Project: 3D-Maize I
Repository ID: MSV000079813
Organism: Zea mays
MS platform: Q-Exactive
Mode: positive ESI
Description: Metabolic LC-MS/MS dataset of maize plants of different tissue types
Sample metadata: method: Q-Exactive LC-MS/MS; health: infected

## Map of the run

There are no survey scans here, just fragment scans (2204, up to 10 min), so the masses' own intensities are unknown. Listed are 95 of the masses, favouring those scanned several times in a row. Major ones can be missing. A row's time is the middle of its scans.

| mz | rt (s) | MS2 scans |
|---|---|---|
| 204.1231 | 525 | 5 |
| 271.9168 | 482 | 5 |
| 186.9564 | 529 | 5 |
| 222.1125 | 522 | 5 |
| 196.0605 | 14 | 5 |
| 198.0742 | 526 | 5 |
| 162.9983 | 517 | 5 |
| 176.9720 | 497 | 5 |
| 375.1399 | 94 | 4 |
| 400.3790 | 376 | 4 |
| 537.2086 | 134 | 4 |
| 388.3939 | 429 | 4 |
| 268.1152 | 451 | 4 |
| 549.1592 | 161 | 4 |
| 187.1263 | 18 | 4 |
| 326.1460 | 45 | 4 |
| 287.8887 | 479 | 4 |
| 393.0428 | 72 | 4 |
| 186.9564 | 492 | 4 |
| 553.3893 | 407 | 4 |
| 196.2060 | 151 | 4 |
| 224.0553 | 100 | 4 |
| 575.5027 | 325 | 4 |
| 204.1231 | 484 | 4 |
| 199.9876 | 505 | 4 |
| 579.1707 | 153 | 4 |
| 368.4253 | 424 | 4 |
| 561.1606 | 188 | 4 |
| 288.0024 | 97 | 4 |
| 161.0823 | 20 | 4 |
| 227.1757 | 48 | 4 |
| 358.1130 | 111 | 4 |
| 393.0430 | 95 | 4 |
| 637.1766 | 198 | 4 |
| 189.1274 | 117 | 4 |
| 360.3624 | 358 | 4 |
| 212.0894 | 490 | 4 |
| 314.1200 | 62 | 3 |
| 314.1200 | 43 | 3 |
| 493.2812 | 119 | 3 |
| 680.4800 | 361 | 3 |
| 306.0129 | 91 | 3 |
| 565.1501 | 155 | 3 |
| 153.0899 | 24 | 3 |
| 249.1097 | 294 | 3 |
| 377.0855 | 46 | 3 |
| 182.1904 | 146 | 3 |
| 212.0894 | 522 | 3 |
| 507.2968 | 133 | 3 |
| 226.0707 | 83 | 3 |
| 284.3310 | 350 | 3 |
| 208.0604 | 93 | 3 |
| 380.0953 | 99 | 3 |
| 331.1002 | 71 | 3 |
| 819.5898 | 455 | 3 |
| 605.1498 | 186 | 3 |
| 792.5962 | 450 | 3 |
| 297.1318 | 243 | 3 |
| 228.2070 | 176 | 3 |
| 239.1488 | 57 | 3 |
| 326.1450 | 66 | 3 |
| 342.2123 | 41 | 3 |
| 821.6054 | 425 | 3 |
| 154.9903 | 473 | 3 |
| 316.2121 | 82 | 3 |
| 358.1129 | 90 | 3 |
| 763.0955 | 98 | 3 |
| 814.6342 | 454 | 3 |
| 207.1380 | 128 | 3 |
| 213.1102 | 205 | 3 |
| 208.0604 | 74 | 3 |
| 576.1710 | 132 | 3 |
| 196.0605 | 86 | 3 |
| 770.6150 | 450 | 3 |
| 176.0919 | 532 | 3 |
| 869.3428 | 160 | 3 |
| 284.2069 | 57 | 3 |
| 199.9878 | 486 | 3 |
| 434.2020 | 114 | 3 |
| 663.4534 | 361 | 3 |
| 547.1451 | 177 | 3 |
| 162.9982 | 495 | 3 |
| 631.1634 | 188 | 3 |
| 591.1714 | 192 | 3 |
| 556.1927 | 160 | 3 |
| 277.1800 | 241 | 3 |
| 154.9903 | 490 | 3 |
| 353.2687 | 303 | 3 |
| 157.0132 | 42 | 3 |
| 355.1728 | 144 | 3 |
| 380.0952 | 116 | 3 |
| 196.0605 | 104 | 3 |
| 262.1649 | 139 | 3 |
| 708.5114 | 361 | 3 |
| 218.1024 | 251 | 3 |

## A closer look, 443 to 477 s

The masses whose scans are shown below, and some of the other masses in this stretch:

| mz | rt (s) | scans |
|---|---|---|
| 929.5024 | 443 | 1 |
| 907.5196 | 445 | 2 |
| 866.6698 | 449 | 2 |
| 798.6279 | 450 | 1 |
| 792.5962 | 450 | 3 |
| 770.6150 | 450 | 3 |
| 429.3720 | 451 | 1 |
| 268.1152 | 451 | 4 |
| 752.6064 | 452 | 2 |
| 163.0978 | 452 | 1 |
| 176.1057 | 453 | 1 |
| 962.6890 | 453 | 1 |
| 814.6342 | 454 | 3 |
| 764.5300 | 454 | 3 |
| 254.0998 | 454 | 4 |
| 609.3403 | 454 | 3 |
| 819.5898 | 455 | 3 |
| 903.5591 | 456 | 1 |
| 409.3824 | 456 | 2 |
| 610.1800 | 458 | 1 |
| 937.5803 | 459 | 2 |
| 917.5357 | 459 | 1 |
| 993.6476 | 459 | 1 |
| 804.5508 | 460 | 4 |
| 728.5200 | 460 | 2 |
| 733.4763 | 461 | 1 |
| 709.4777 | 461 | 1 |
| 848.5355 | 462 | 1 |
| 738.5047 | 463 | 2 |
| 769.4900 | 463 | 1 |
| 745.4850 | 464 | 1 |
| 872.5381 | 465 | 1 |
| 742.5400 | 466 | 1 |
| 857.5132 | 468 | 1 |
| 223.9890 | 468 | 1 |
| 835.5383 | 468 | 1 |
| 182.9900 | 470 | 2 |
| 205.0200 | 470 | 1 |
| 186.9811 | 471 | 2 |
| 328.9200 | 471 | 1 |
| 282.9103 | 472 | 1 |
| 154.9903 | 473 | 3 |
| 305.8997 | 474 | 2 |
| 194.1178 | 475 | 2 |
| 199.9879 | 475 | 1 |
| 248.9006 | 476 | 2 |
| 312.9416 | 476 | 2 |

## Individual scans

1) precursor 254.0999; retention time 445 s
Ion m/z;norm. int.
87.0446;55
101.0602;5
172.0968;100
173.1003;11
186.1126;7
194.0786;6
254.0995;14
Tentatively 2-[acetyl(2-acetyloxyethyl)amino]ethyl acetate, CC(=O)OCCN(CCOC(C)=O)C(C)=O (C10H17NO5, [M+Na]+). Confidence 0.65.
Ranked candidates for C10H17NO5 [M+Na]+:
65% 2-[acetyl(2-acetyloxyethyl)amino]ethyl acetate, CC(=O)OCCN(CCOC(C)=O)C(C)=O
35% other
Assigned peaks:
87.0446: C4H7O2+
101.0602: C5H9O2+
172.0968: C8H14NO3+
186.1126: C9H16NO3+
194.0786: C8H13NNaO3+
254.0995: precursor

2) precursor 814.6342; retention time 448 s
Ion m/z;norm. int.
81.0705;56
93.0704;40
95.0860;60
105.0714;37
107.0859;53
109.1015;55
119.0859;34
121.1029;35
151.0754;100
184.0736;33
Small ions: 119.0859 C9H11+, 109.1015 C8H13+, 107.0859 C8H11+, 95.0860 C7H11+, 93.0704 C7H9+, 81.0705 C6H9+.

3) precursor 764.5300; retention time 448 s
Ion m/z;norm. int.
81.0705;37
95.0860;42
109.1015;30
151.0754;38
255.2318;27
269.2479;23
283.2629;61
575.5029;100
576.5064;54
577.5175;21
Small ions: 109.1015 C8H13+, 95.0860 C7H11+, 81.0705 C6H9+.

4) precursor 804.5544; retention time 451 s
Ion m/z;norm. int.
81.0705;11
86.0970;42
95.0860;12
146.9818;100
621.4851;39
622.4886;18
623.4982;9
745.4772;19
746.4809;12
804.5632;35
A weak lead: PC 36:4, C44H80NO8P, [M+Na]+. Confidence 0.59.
Assigned peaks:
81.0705: C6H9+
86.0970: C5H12N+
95.0860: C7H11+
146.9818: C2H5NaO4P+
745.4772: C41H71NaO8P+

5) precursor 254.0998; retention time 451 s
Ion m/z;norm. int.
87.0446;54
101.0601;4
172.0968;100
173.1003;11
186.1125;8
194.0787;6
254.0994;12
Tentatively 2-[acetyl(2-acetyloxyethyl)amino]ethyl acetate, CC(=O)OCCN(CCOC(C)=O)C(C)=O (C10H17NO5, [M+Na]+). Confidence 0.65. Class: Carboxylic acids and derivatives.
Ranked candidates for C10H17NO5 [M+Na]+:
65% 2-[acetyl(2-acetyloxyethyl)amino]ethyl acetate, CC(=O)OCCN(CCOC(C)=O)C(C)=O
35% other
Assigned peaks:
87.0446: C4H7O2+
101.0601: C5H9O2+
172.0968: C8H14NO3+
186.1125: C9H16NO3+
194.0787: C8H13NNaO3+
254.0994: precursor

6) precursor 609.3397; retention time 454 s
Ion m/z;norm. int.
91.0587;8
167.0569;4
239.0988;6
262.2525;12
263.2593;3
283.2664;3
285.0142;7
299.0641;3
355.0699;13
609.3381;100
Likely siloxane background ion. A better scan would help confirm this. Confidence 0.93.

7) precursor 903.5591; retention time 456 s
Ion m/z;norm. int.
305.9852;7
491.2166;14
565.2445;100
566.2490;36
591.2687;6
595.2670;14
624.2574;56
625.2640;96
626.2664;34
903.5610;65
Best ion formula, uncertain: C55H75N4O7+. A better scan would help confirm this. Confidence 0.69.
Assigned peaks:
491.2166: C28H31N2O6+
565.2445: C33H33N4O5+
595.2670: C37H39O7+
624.2574: C35H36N4O7+•
625.2640: C35H37N4O7+
903.5610: precursor

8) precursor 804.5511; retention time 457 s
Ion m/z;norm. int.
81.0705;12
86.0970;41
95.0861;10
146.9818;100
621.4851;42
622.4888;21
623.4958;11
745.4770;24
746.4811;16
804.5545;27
A weak lead: PC 36:4, C44H80NO8P, [M+Na]+. Confidence 0.60.
Assigned peaks:
81.0705: C6H9+
86.0970: C5H12N+
95.0861: C7H11+
146.9818: C2H5NaO4P+
745.4770: C41H71NaO8P+
804.5545: precursor

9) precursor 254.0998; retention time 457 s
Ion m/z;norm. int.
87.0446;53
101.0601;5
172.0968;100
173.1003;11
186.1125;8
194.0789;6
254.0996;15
Tentatively 2-[acetyl(2-acetyloxyethyl)amino]ethyl acetate, CC(=O)OCCN(CCOC(C)=O)C(C)=O (C10H17NO5, [M+Na]+). Confidence 0.65. Class: Carboxylic acids and derivatives.
Ranked candidates for C10H17NO5 [M+Na]+:
65% 2-[acetyl(2-acetyloxyethyl)amino]ethyl acetate, CC(=O)OCCN(CCOC(C)=O)C(C)=O
35% other
Assigned peaks:
87.0446: C4H7O2+
101.0601: C5H9O2+
172.0968: C8H14NO3+
186.1125: C9H16NO3+
194.0789: C8H13NNaO3+
254.0996: precursor

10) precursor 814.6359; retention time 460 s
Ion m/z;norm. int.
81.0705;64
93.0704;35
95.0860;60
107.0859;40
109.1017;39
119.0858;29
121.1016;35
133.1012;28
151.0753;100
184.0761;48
Small ions: 133.1012 C10H13+, 121.1016 C9H13+, 119.0858 C9H11+, 109.1017 C8H13+, 107.0859 C8H11+, 95.0860 C7H11+, 93.0704 C7H9+, 81.0705 C6H9+.

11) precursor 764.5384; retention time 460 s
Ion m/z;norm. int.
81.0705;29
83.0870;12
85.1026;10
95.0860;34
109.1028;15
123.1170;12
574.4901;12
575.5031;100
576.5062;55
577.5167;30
Small ions: 123.1170 C9H15+, 95.0860 C7H11+, 81.0705 C6H9+.

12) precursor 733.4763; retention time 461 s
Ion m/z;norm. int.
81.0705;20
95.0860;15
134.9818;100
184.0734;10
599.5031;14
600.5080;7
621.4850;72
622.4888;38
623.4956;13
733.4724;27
[M+Na]+ of C40H71O8P; a weak lead is CCCCCC=CCC=CCCCCCCCC(=O)OCC(COP(=O)(O)OC)OC(=O)CCCCCCCC=CCC=CCCCCC or something close to it. A better scan would help confirm this. Confidence 0.53.
Assigned peaks:
81.0705: C6H9+
95.0860: C7H11+
134.9818: CH5NaO4P+
733.4724: precursor

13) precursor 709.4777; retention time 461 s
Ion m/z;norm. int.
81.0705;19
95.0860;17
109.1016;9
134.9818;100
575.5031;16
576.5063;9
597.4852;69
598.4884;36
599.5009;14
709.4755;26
Ion C38H71NaO8P+, likely [M+Na]+ of C38H71O8P; structure open. Confidence 0.93.
Assigned peaks:
81.0705: C6H9+
95.0860: C7H11+
109.1016: C8H13+
134.9818: CH5NaO4P+
599.5009: C37H68NaO4+
709.4755: precursor

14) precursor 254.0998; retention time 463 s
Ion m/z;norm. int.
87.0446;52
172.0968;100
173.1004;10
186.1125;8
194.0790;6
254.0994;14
Tentatively 2-[acetyl(2-acetyloxyethyl)amino]ethyl acetate, CC(=O)OCCN(CCOC(C)=O)C(C)=O (C10H17NO5, [M+Na]+). Confidence 0.65.
Ranked candidates for C10H17NO5 [M+Na]+:
65% 2-[acetyl(2-acetyloxyethyl)amino]ethyl acetate, CC(=O)OCCN(CCOC(C)=O)C(C)=O
35% other
Assigned peaks:
87.0446: C4H7O2+
172.0968: C8H14NO3+
186.1125: C9H16NO3+
194.0790: C8H13NNaO3+
254.0994: precursor

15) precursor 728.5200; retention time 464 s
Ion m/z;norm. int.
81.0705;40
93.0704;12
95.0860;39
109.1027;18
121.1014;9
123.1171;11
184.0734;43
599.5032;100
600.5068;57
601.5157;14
Best ion formula, uncertain: C40H75NO8P+. Confidence 0.85.
Assigned peaks:
81.0705: C6H9+
93.0704: C7H9+
95.0860: C7H11+
121.1014: C9H13+
123.1171: C9H15+
184.0734: C5H15NO4P+
599.5032: C39H67O4+

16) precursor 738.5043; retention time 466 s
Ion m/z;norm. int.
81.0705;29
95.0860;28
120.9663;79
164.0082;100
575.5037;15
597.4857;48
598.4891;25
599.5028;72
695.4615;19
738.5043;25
Ion C39H74NNaO8P+, likely [M+Na]+ of C39H74NO8P; structure open. Confidence 0.95.
Assigned peaks:
81.0705: C6H9+
95.0860: C7H11+
164.0082: C2H8NNaO4P+
597.4857: C37H66NaO4+
599.5028: C37H68NaO4+
695.4615: C37H69NaO8P+
738.5043: precursor

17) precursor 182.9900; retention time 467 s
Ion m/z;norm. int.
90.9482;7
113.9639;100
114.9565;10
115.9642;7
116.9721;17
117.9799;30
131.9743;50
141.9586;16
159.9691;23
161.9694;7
Likely inorganic or metal-containing ion. Confidence 0.80.

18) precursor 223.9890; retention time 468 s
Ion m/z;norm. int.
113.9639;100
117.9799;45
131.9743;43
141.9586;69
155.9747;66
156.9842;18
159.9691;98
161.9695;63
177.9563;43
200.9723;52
Likely inorganic or metal-containing ion. Confidence 0.80.

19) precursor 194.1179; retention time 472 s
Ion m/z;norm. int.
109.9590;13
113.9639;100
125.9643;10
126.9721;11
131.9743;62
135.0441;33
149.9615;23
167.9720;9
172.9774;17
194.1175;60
Best ion formula, uncertain: C11H16NO2+. Much of the strong signal is not assigned to this ion.

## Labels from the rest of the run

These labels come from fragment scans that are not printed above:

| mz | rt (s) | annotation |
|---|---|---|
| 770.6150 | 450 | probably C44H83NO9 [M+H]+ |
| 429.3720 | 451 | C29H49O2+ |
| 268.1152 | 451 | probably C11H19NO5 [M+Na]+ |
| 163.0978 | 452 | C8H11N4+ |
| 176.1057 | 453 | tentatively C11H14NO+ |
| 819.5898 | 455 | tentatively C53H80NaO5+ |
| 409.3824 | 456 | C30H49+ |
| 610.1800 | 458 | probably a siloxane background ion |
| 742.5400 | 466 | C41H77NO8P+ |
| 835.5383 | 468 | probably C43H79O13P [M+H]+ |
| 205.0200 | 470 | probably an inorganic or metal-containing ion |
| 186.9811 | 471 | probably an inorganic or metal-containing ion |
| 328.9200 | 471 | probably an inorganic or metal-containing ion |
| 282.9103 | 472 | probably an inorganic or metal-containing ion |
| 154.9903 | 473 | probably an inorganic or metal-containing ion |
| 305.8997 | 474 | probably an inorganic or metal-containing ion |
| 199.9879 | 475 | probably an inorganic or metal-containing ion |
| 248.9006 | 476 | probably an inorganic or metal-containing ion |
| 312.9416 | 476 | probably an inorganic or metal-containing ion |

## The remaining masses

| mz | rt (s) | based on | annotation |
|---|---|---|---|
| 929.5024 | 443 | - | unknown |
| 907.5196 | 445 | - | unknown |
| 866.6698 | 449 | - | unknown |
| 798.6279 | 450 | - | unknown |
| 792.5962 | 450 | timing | probably [M+Na]+ of the molecule that gives 770.6150 (C44H83NO9) |
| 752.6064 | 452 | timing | probably [M+H-H2O]+ of the molecule that gives 770.6150 (C44H83NO9) |
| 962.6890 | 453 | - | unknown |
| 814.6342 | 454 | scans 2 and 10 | unknown |
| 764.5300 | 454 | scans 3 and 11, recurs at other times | unknown (perhaps background, or a peak's tail) |
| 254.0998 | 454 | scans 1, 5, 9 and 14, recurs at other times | tentatively 2-[acetyl(2-acetyloxyethyl)amino]ethyl acetate, C10H17NO5 [M+Na]+, usually a lab contaminant (perhaps background, or a peak's tail) |
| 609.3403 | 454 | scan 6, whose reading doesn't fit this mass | unknown |
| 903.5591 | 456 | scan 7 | tentatively C55H75N4O7+ |
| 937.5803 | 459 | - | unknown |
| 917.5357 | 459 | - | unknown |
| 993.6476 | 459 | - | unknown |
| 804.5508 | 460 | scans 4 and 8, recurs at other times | tentatively PC 36:4, C44H80NO8P [M+Na]+ (perhaps background, or a peak's tail) |
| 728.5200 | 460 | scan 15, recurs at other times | tentatively C40H75NO8P+ (perhaps background, or a peak's tail) |
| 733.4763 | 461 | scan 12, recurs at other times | tentatively CCCCCC=CCC=CCCCCCCCC(=O)OCC(COP(=O)(O)OC)OC(=O)CCCCCCCC=CCC=CCCCCC or an isomer, C40H71O8P [M+Na]+ (perhaps background, or a peak's tail) |
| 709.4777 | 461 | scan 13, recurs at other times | probably C38H71O8P [M+Na]+ (perhaps background, or a peak's tail) |
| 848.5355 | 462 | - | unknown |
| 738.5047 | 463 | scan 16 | probably C39H74NO8P [M+Na]+ |
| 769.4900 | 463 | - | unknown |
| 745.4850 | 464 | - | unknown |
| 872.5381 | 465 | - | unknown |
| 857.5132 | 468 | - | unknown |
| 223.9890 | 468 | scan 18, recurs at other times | probably an inorganic or metal-containing ion (perhaps background, or a peak's tail) |
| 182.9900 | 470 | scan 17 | probably an inorganic or metal-containing ion |
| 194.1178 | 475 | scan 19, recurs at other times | tentatively C11H16NO2+ (the spectrum may be mixed) (perhaps background, or a peak's tail) |

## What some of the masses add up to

- At 450 s, 3 masses probably come from one molecule, C44H83NO9: 770.6150 [M+H]+, 792.5962 [M+Na]+ and 752.6064 [M+H-H2O]+.